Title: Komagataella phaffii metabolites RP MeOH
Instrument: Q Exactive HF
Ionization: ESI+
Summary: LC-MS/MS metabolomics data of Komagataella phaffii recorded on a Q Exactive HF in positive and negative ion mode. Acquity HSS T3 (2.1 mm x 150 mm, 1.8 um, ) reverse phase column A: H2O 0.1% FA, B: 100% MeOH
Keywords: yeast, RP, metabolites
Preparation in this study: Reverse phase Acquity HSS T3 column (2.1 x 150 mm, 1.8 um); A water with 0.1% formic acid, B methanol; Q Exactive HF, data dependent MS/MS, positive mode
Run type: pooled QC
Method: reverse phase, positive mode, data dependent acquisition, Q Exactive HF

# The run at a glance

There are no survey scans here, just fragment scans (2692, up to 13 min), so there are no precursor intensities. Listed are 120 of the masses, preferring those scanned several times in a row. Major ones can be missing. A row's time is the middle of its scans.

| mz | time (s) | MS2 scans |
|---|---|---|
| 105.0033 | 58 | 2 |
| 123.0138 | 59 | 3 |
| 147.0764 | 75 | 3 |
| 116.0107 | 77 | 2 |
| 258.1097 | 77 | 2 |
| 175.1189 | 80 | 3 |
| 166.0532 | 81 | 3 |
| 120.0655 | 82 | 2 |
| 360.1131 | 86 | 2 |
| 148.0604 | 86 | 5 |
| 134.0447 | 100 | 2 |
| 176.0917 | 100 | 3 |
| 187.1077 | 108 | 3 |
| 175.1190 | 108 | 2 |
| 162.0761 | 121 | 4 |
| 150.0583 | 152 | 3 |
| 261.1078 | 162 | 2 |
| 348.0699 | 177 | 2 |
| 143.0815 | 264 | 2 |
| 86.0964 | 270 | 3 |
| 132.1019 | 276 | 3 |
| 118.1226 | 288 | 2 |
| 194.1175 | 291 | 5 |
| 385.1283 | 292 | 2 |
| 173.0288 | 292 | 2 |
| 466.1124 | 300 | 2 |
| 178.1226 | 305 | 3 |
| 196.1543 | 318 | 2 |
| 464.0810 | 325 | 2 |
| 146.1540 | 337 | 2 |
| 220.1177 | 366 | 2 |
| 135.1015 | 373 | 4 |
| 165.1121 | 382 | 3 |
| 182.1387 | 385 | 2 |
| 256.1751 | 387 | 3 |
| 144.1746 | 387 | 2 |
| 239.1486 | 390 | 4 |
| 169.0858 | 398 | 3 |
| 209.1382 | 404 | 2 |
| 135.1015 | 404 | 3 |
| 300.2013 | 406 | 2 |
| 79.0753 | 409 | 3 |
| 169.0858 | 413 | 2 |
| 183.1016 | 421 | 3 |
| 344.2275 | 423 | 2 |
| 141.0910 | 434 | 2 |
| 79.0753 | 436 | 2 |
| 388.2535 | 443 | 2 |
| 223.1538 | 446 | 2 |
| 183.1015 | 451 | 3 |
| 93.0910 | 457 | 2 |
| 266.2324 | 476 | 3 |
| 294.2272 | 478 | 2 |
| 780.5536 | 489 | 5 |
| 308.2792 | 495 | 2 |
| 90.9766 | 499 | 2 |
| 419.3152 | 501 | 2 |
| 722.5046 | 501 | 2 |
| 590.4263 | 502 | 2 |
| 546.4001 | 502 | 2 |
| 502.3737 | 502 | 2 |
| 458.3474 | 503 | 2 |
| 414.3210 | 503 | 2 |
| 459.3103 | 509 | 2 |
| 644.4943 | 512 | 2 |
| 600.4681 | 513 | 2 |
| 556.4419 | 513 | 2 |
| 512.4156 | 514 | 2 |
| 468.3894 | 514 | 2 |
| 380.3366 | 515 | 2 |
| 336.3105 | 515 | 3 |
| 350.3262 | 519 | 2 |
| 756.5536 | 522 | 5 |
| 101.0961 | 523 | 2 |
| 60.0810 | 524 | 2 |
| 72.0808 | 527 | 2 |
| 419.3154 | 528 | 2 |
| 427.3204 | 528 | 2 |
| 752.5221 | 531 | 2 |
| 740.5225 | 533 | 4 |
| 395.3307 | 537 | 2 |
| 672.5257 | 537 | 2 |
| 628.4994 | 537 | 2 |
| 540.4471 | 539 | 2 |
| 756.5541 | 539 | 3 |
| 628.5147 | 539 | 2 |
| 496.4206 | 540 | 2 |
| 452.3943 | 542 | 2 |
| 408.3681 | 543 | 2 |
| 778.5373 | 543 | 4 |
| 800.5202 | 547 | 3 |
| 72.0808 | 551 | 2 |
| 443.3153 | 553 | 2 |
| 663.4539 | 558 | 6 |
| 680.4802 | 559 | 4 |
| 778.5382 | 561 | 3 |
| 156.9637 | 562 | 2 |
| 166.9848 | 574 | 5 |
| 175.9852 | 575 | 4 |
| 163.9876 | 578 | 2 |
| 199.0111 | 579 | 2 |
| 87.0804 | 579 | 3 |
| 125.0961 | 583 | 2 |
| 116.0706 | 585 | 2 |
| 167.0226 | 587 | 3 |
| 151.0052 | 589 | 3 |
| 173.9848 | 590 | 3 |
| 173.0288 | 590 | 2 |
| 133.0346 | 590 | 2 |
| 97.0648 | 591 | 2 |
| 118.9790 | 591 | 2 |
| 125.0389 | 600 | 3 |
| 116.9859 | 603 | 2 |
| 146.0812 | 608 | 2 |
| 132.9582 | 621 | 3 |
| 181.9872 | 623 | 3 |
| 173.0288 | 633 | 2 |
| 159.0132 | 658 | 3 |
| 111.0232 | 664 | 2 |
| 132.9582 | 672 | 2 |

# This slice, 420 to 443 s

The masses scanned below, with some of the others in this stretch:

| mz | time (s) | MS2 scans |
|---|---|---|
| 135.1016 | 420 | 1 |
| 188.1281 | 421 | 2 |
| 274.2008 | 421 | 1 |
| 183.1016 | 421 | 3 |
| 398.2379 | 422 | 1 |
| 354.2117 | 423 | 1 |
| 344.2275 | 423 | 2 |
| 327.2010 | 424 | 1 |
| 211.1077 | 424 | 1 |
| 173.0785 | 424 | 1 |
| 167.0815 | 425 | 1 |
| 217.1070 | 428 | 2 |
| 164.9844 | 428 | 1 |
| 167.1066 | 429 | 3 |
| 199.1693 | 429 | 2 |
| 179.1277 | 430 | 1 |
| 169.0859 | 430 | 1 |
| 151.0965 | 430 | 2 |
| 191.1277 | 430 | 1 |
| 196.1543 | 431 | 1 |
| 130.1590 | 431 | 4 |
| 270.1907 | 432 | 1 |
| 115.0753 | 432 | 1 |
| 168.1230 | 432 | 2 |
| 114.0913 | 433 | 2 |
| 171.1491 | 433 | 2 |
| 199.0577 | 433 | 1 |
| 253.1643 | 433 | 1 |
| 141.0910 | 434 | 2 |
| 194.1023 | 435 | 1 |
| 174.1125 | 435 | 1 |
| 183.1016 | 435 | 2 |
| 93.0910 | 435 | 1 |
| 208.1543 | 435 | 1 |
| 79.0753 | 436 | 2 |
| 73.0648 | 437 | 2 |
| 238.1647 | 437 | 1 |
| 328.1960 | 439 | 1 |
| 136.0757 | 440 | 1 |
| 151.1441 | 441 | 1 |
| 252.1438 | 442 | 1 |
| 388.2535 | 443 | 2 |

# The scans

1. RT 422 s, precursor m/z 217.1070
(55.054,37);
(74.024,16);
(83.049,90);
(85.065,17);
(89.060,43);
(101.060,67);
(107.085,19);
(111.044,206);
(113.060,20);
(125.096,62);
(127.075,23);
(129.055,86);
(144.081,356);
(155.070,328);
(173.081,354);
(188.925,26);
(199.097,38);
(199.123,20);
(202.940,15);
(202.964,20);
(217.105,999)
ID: Losses from the precursor: H2O to 199.097, C6H10O5 to 55.054. Small ions: 173.081 C8H13O4+, 155.070 C8H11O3+, 144.081 C10H10N+, 129.055 C6H9O3+, 127.075 C7H11O2+, 125.096 C8H13O+, 113.060 C6H9O2+, 111.044 C6H7O2+, 107.085 C8H11+, 101.060 C5H9O2+, 89.060 C4H9O2+, 83.049 C5H7O+, 55.054 C4H7+. No confident formula. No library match.

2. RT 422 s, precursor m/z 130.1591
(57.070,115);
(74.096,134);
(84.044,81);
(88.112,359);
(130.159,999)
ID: Ion formula C8H20N+; adduct and structure open. Confidence 1.00. Class: Organonitrogen compounds.
Assigned peaks: 130.159: precursor | 88.112: C5H14N+ (loss of C3H6) | 74.096: C4H12N+ (loss of C4H8) | 57.070: C4H9+ (loss of C4H11N)

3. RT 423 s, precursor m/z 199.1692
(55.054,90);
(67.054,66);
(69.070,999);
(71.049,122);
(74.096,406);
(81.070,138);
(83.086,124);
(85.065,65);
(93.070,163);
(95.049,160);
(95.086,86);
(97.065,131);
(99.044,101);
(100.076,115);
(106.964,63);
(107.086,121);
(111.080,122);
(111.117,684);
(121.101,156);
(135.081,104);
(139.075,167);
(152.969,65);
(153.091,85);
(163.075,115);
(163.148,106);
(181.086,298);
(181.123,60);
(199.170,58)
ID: Likely formula C12H22O2 ([M+H]+, ion C12H23O2+). Confidence 0.86.
Assigned peaks: 199.170: precursor | 163.148: C12H19+ (loss of 2 H2O) | 121.101: C9H13+ | 111.117: C8H15+ (loss of C4H8O2) | 111.080: C7H11O+ (loss of C5H12O) | 107.086: C8H11+ | 99.044: C5H7O2+ | 97.065: C6H9O+ | 95.086: C7H11+ | 95.049: C6H7O+ | 93.070: C7H9+ | 85.065: C5H9O+ | 83.086: C6H11+ | 81.070: C6H9+ | 71.049: C4H7O+ | 69.070: C5H9+ | 67.054: C5H7+ | 55.054: C4H7+
Chance of each structure for C12H22O2 [M+H]+: 5-Dodecanolide, CCCCCCCC1CCCC(=O)O1: 20% | [(Z)-oct-4-enyl] 2-methylpropanoate, CCCC=CCCCOC(=O)C(C)C: 9% | oct-7-enyl butanoate, C=CCCCCCCOC(=O)CCC: 8% | none of these: 63%

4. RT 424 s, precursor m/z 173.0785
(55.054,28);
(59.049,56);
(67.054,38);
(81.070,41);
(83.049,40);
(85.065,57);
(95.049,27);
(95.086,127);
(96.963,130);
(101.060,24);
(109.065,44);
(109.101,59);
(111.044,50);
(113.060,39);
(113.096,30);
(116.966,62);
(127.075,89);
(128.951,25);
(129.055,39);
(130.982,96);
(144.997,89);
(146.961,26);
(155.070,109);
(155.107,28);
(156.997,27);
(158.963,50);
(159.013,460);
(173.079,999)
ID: Ion formula C6H14NaO4+; adduct and structure open. Another ion of the same compound would help confirm this.

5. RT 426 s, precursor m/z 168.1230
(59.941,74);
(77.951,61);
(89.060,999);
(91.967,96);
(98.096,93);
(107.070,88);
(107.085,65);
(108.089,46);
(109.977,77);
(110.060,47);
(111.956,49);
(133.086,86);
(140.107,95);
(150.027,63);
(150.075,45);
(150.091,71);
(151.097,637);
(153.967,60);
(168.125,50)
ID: Likely formula C6H14O4 ([M+NH4]+, ion C6H18NO4+). Confidence 0.97. Class: Organooxygen compounds.
Assigned peaks: 168.125: precursor | 151.097: C6H15O4+ (loss of NH3) | 133.086: C6H13O3+ (loss of H2O + NH3) | 107.070: C4H11O3+ (loss of C2H7NO) | 89.060: C4H9O2+
Chance of each structure for C6H14O4 [M+NH4]+: Triethylene glycol, OCCOCCOCCO: 63% | none of these: 37%

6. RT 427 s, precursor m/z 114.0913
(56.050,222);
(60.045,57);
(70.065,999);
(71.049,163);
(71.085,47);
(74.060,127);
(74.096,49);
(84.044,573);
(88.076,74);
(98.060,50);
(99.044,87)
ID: Ion formula C6H12NO+; adduct and structure open. Confidence 1.00.
Assigned peaks: 98.060: C5H8NO+ (loss of CH4) | 88.076: C4H10NO+ (loss of C2H2) | 84.044: C4H6NO+ (loss of C2H6) | 74.060: C3H8NO+ (loss of C3H4) | 71.085: C5H11+ (loss of HNCO) | 71.049: C4H7O+ (loss of C2H5N) | 70.065: C4H8N+ (loss of C2H4O) | 60.045: C2H6NO+ (loss of C4H6) | 56.050: C3H6N+ (loss of C3H6O)

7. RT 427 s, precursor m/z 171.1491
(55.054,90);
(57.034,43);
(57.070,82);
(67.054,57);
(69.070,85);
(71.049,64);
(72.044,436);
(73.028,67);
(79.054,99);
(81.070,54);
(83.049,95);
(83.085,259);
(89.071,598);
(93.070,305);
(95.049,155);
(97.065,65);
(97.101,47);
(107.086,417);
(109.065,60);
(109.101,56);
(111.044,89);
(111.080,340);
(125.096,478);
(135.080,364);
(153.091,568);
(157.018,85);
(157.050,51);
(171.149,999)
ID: Likely formula C9H18N2O ([M+H]+, ion C9H19N2O+). Confidence 0.99.
Assigned peaks: 171.149: precursor | 125.096: C8H13O+ (loss of CH6N2) | 111.080: C7H11O+ (loss of C2H8N2) | 109.101: C8H13+ (loss of CH6N2O) | 107.086: C8H11+ | 97.101: C7H13+ (loss of C2H6N2O) | 97.065: C6H9O+ (loss of C3H10N2) | 93.070: C7H9+ | 89.071: C3H9N2O+ (loss of C6H10) | 83.085: C6H11+ (loss of C3H8N2O) | 83.049: C5H7O+ (loss of C4H12N2) | 81.070: C6H9+ (loss of C3H10N2O) | 79.054: C6H7+ | 72.044: C3H6NO+ (loss of C6H13N) | 71.049: C4H7O+ | 69.070: C5H9+ | 67.054: C5H7+ | 57.070: C4H9+ | 57.034: C3H5O+ | 55.054: C4H7+
Chance of each structure for C9H18N2O [M+H]+: 3-Cyclohexyl-1,1-dimethylurea, CN(C)C(=O)NC1CCCCC1: 22% | none of these: 78%

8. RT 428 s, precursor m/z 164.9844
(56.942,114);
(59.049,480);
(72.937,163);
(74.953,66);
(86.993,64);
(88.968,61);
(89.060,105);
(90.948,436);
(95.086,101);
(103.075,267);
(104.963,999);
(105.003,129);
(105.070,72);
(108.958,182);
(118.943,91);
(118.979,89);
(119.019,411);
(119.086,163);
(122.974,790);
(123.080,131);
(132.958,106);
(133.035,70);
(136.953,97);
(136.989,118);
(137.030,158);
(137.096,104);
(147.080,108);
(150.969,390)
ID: Probably not a sample metabolite as such: iron adduct ion, FeC3H9O4+. Confidence 0.97.

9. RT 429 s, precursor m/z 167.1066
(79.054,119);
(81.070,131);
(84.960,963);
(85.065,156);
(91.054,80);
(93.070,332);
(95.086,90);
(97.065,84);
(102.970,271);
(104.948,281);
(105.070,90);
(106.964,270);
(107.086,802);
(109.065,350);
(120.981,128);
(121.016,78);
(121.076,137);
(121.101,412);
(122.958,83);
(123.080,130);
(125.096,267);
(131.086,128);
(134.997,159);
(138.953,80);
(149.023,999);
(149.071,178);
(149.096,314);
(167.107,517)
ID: Ion formula C10H15O2+; adduct and structure open.

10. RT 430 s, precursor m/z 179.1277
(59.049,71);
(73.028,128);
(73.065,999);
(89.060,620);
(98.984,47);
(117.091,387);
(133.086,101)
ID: [M+H]+ of C8H18O4; best candidate, uncertain: 2-[2-(2-Ethoxyethoxy)ethoxy]ethanol, CCOCCOCCOCCO. Confidence 0.60. Class: Organooxygen compounds.
Assigned peaks: 133.086: C6H13O3+ (loss of C2H6O) | 117.091: C6H13O2+ (loss of C2H6O2) | 89.060: C4H9O2+ (loss of C4H10O2) | 73.065: C4H9O+ | 73.028: C3H5O2+ | 59.049: C3H7O+
Chance of each structure for C8H18O4 [M+H]+: 2-[2-(2-Ethoxyethoxy)ethoxy]ethanol, CCOCCOCCOCCO: 60% | none of these: 40%

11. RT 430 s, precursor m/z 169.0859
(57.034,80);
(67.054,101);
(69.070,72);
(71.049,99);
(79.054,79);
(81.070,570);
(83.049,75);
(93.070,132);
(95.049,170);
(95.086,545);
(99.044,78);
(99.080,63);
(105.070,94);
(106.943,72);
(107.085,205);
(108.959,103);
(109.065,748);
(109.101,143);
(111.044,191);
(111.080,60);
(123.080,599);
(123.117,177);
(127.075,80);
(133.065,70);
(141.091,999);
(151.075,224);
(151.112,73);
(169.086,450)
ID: Likely formula C9H12O3 ([M+H]+, ion C9H13O3+). Confidence 0.77.
Assigned peaks: 169.086: precursor | 151.075: C9H11O2+ (loss of H2O) | 141.091: C8H13O2+ (loss of CO) | 133.065: C9H9O+ (loss of 2 H2O) | 127.075: C7H11O2+ (loss of C2H2O) | 123.080: C8H11O+ (loss of CH2O2) | 111.080: C7H11O+ (loss of C2H2O2) | 111.044: C6H7O2+ (loss of C3H6O) | 109.065: C7H9O+ (loss of C2H4O2) | 107.085: C8H11+ (loss of CH2O3) | 105.070: C8H9+ (loss of CH2O2 + H2O) | 99.080: C6H11O+ (loss of C3H2O2) | 99.044: C5H7O2+ (loss of C4H6O) | 95.086: C7H11+ (loss of C2H2O3) | 95.049: C6H7O+ (loss of C3H6O2) | 93.070: C7H9+ (loss of C2H4O3) | 83.049: C5H7O+ (loss of C4H6O2) | 81.070: C6H9+ (loss of C3H4O3) | 79.054: C6H7+ (loss of C3H6O3) | 71.049: C4H7O+ (loss of C5H6O2) | 69.070: C5H9+ | 67.054: C5H7+ | 57.034: C3H5O+
Chance of each structure for C9H12O3 [M+H]+: Epoxyoxophorone, CC1(C)CC(=O)C2OC2(C)C1=O: 27% | 3-but-1-enyl-3-methyloxolane-2,5-dione, CCC=CC1(C)CC(=O)OC1=O: 3% | 8-oxaspiro[4.5]decane-7,9-dione, O=C1CC2(CCCC2)CC(=O)O1: 3% | 3-[(E)-pent-3-en-2-yl]oxolane-2,5-dione, CC=CC(C)C1CC(=O)OC1=O: 3% | none of these: 64%

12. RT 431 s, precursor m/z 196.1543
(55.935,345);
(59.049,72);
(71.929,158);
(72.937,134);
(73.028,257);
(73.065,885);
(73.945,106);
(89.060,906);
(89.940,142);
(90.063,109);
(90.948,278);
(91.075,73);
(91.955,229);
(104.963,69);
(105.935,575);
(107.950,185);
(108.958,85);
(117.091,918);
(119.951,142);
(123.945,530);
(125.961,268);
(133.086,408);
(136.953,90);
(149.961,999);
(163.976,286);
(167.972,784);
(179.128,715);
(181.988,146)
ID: Comes out with scan 10, and the two masses fit one molecule, C8H18O4, as [M+H]+ there and [M+NH4]+ here. So this ion is probably C8H22NO4+.

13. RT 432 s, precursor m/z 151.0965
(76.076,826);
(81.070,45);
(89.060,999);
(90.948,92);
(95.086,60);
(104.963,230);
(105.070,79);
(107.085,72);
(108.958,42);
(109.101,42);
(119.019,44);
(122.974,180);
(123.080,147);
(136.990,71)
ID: Tentatively Triethylene glycol, OCCOCCOCCO or a related isomer (C6H14O4, [M+H]+). Much of the strong signal is not assigned to this ion.

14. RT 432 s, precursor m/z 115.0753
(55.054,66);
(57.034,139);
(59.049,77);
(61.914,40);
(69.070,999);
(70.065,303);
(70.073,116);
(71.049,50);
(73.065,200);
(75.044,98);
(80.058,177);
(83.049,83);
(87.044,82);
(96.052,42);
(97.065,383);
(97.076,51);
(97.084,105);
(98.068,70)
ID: Losses from the precursor: H2O to 97.065, C2H2O to 73.065, CH2O2 to 69.070. Small ions: 97.065 C6H9O+, 87.044 C4H7O2+, 83.049 C5H7O+, 75.044 C3H7O2+, 73.065 C4H9O+, 70.065 C4H8N+, 69.070 C5H9+, 59.049 C3H7O+, 57.034 C3H5O+, 55.054 C4H7+. No confident formula. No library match.

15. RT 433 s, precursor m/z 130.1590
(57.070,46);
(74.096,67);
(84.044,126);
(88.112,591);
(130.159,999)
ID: Ion formula C8H20N+; adduct and structure open. Confidence 1.00. Class: Organonitrogen compounds.
Assigned peaks: 130.159: precursor | 88.112: C5H14N+ (loss of C3H6) | 74.096: C4H12N+ (loss of C4H8) | 57.070: C4H9+ (loss of C4H11N)

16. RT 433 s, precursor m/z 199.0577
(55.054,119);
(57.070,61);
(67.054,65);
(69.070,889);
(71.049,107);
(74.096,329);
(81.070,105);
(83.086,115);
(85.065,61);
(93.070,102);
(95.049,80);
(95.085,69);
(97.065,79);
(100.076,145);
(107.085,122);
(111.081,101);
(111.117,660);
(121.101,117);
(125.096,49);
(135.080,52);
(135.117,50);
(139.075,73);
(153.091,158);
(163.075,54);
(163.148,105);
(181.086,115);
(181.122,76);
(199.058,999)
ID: Ion formula probably C7H12NaO5+.

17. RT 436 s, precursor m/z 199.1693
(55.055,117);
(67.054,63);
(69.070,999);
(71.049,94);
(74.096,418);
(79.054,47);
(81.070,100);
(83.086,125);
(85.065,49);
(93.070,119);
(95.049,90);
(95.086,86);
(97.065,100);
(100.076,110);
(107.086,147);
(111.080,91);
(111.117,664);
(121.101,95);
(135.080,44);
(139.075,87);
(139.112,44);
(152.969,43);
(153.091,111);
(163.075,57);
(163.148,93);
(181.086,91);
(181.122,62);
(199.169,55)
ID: Likely formula C12H22O2 ([M+H]+, ion C12H23O2+). Confidence 0.85.
Assigned peaks: 199.169: precursor | 163.148: C12H19+ (loss of 2 H2O) | 139.112: C9H15O+ (loss of C3H8O) | 121.101: C9H13+ | 111.117: C8H15+ (loss of C4H8O2) | 111.080: C7H11O+ (loss of C5H12O) | 107.086: C8H11+ | 97.065: C6H9O+ | 95.086: C7H11+ | 95.049: C6H7O+ | 93.070: C7H9+ | 85.065: C5H9O+ | 83.086: C6H11+ | 81.070: C6H9+ | 79.054: C6H7+ | 71.049: C4H7O+ | 69.070: C5H9+ | 67.054: C5H7+ | 55.055: C4H7+

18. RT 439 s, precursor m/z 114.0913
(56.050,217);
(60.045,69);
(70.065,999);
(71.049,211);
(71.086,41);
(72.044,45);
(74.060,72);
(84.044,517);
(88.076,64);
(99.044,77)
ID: Likely formula C6H11NO ([M+H]+, ion C6H12NO+). Confidence 0.82.
Assigned peaks: 88.076: C4H10NO+ (loss of C2H2) | 84.044: C4H6NO+ (loss of C2H6) | 74.060: C3H8NO+ (loss of C3H4) | 72.044: C3H6NO+ (loss of C3H6) | 71.086: C5H11+ (loss of HNCO) | 71.049: C4H7O+ (loss of C2H5N) | 70.065: C4H8N+ (loss of C2H4O) | 60.045: C2H6NO+ (loss of C4H6) | 56.050: C3H6N+ (loss of C3H6O)

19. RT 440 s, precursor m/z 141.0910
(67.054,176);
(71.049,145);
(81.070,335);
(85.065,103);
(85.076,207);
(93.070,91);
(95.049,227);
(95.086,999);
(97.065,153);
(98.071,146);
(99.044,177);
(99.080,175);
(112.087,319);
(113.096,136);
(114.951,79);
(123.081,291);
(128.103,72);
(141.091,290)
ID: Likely formula C8H12O2 ([M+H]+, ion C8H13O2+). Confidence 0.87.
Assigned peaks: 141.091: precursor | 123.081: C8H11O+ (loss of H2O) | 113.096: C7H13O+ (loss of CO) | 99.080: C6H11O+ (loss of C2H2O) | 99.044: C5H7O2+ (loss of C3H6) | 97.065: C6H9O+ (loss of C2H4O) | 95.086: C7H11+ (loss of CH2O2) | 95.049: C6H7O+ (loss of C2H6O) | 93.070: C7H9+ (loss of CH4O2) | 85.065: C5H9O+ (loss of C3H4O) | 81.070: C6H9+ (loss of C2H4O2) | 71.049: C4H7O+ (loss of C4H6O) | 67.054: C5H7+ (loss of C3H6O2)

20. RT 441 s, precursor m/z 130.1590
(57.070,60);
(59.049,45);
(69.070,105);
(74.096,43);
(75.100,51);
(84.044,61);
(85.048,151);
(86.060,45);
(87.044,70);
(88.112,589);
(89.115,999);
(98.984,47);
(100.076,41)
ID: Ion formula C8H20N+; adduct and structure open. Much of the strong signal is not assigned to this ion.

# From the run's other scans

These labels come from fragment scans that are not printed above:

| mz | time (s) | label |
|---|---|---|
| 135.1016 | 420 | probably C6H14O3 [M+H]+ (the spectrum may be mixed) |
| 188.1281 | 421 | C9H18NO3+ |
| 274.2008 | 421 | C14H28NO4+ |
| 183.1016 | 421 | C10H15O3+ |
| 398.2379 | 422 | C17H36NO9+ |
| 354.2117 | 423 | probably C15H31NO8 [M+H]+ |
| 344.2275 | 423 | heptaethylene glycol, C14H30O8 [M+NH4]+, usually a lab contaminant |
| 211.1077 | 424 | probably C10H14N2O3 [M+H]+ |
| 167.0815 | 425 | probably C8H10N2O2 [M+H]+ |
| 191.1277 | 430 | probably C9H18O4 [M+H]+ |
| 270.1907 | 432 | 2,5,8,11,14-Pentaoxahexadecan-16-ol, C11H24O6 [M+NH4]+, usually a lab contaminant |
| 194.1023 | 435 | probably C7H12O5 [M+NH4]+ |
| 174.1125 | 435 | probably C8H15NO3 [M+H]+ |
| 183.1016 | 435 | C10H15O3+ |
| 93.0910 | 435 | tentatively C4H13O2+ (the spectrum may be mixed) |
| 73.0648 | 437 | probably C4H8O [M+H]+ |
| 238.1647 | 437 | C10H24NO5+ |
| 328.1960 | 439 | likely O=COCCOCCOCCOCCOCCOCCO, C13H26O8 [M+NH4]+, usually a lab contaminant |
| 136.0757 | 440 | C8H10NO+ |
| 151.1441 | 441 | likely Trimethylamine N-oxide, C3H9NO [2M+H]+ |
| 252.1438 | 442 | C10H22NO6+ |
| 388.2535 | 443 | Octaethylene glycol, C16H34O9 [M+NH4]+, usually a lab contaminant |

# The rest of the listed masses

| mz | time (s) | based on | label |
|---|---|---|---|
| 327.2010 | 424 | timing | probably [M+H]+ of the molecule that gives 344.2275 (heptaethylene glycol), usually a lab contaminant |
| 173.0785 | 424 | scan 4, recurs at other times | probably C6H14NaO4+ (perhaps background, or a peak's tail) |
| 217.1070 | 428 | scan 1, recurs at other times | unlabelled (perhaps background, or a peak's tail) |
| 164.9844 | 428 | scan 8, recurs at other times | probably an iron adduct ion (perhaps background, or a peak's tail) |
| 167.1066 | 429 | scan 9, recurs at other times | probably C10H15O2+ (perhaps background, or a peak's tail) |
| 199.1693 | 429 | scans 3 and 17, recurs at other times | probably C12H22O2 [M+H]+ (perhaps background, or a peak's tail) |
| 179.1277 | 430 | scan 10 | tentatively 2-[2-(2-Ethoxyethoxy)ethoxy]ethanol, C8H18O4 [M+H]+, usually a lab contaminant |
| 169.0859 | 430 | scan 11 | probably C9H12O3 [M+H]+ |
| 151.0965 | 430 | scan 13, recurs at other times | tentatively Triethylene glycol or an isomer, C6H14O4 [M+H]+ (the spectrum may be mixed), usually a lab contaminant (perhaps background, or a peak's tail) |
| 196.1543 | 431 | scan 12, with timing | probably [M+NH4]+ of the molecule that gives 179.1277 (tentatively 2-[2-(2-Ethoxyethoxy)ethoxy]ethanol), usually a lab contaminant |
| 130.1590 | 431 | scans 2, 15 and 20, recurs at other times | C8H20N+ (perhaps background, or a peak's tail) |
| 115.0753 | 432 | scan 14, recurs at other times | unlabelled (perhaps background, or a peak's tail) |
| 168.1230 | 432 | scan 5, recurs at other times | probably C6H14O4 [M+NH4]+ (perhaps background, or a peak's tail) |
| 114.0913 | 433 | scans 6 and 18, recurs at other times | probably C6H11NO [M+H]+ (perhaps background, or a peak's tail) |
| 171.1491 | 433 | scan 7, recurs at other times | probably C9H18N2O [M+H]+ (perhaps background, or a peak's tail) |
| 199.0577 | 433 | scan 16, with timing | probably [M+Na]+ of the molecule that gives 194.1023 (C7H12O5) |
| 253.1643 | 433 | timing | probably [M+H]+ of the molecule that gives 270.1907 (2,5,8,11,14-Pentaoxahexadecan-16-ol), usually a lab contaminant |
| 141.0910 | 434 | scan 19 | probably C8H12O2 [M+H]+ |
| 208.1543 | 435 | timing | probably [M+NH4]+ of the molecule that gives 191.1277 (C9H18O4) |
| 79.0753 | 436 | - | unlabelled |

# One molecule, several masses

- At 423 s, 2 masses probably come from one molecule, heptaethylene glycol (C14H30O8), usually a lab contaminant: 344.2275 [M+NH4]+ and 327.2010 [M+H]+.
- At 430 s, 2 masses probably come from one molecule, tentatively 2-[2-(2-Ethoxyethoxy)ethoxy]ethanol (C8H18O4), usually a lab contaminant: 179.1277 [M+H]+ and 196.1543 [M+NH4]+.
- At 430 s, 2 masses probably come from one molecule, C9H18O4: 191.1277 [M+H]+ and 208.1543 [M+NH4]+.
- At 432 s, 2 masses probably come from one molecule, 2,5,8,11,14-Pentaoxahexadecan-16-ol (C11H24O6), usually a lab contaminant: 270.1907 [M+NH4]+ and 253.1643 [M+H]+.
- At 435 s, 2 masses probably come from one molecule, C7H12O5: 194.1023 [M+NH4]+ and 199.0577 [M+Na]+.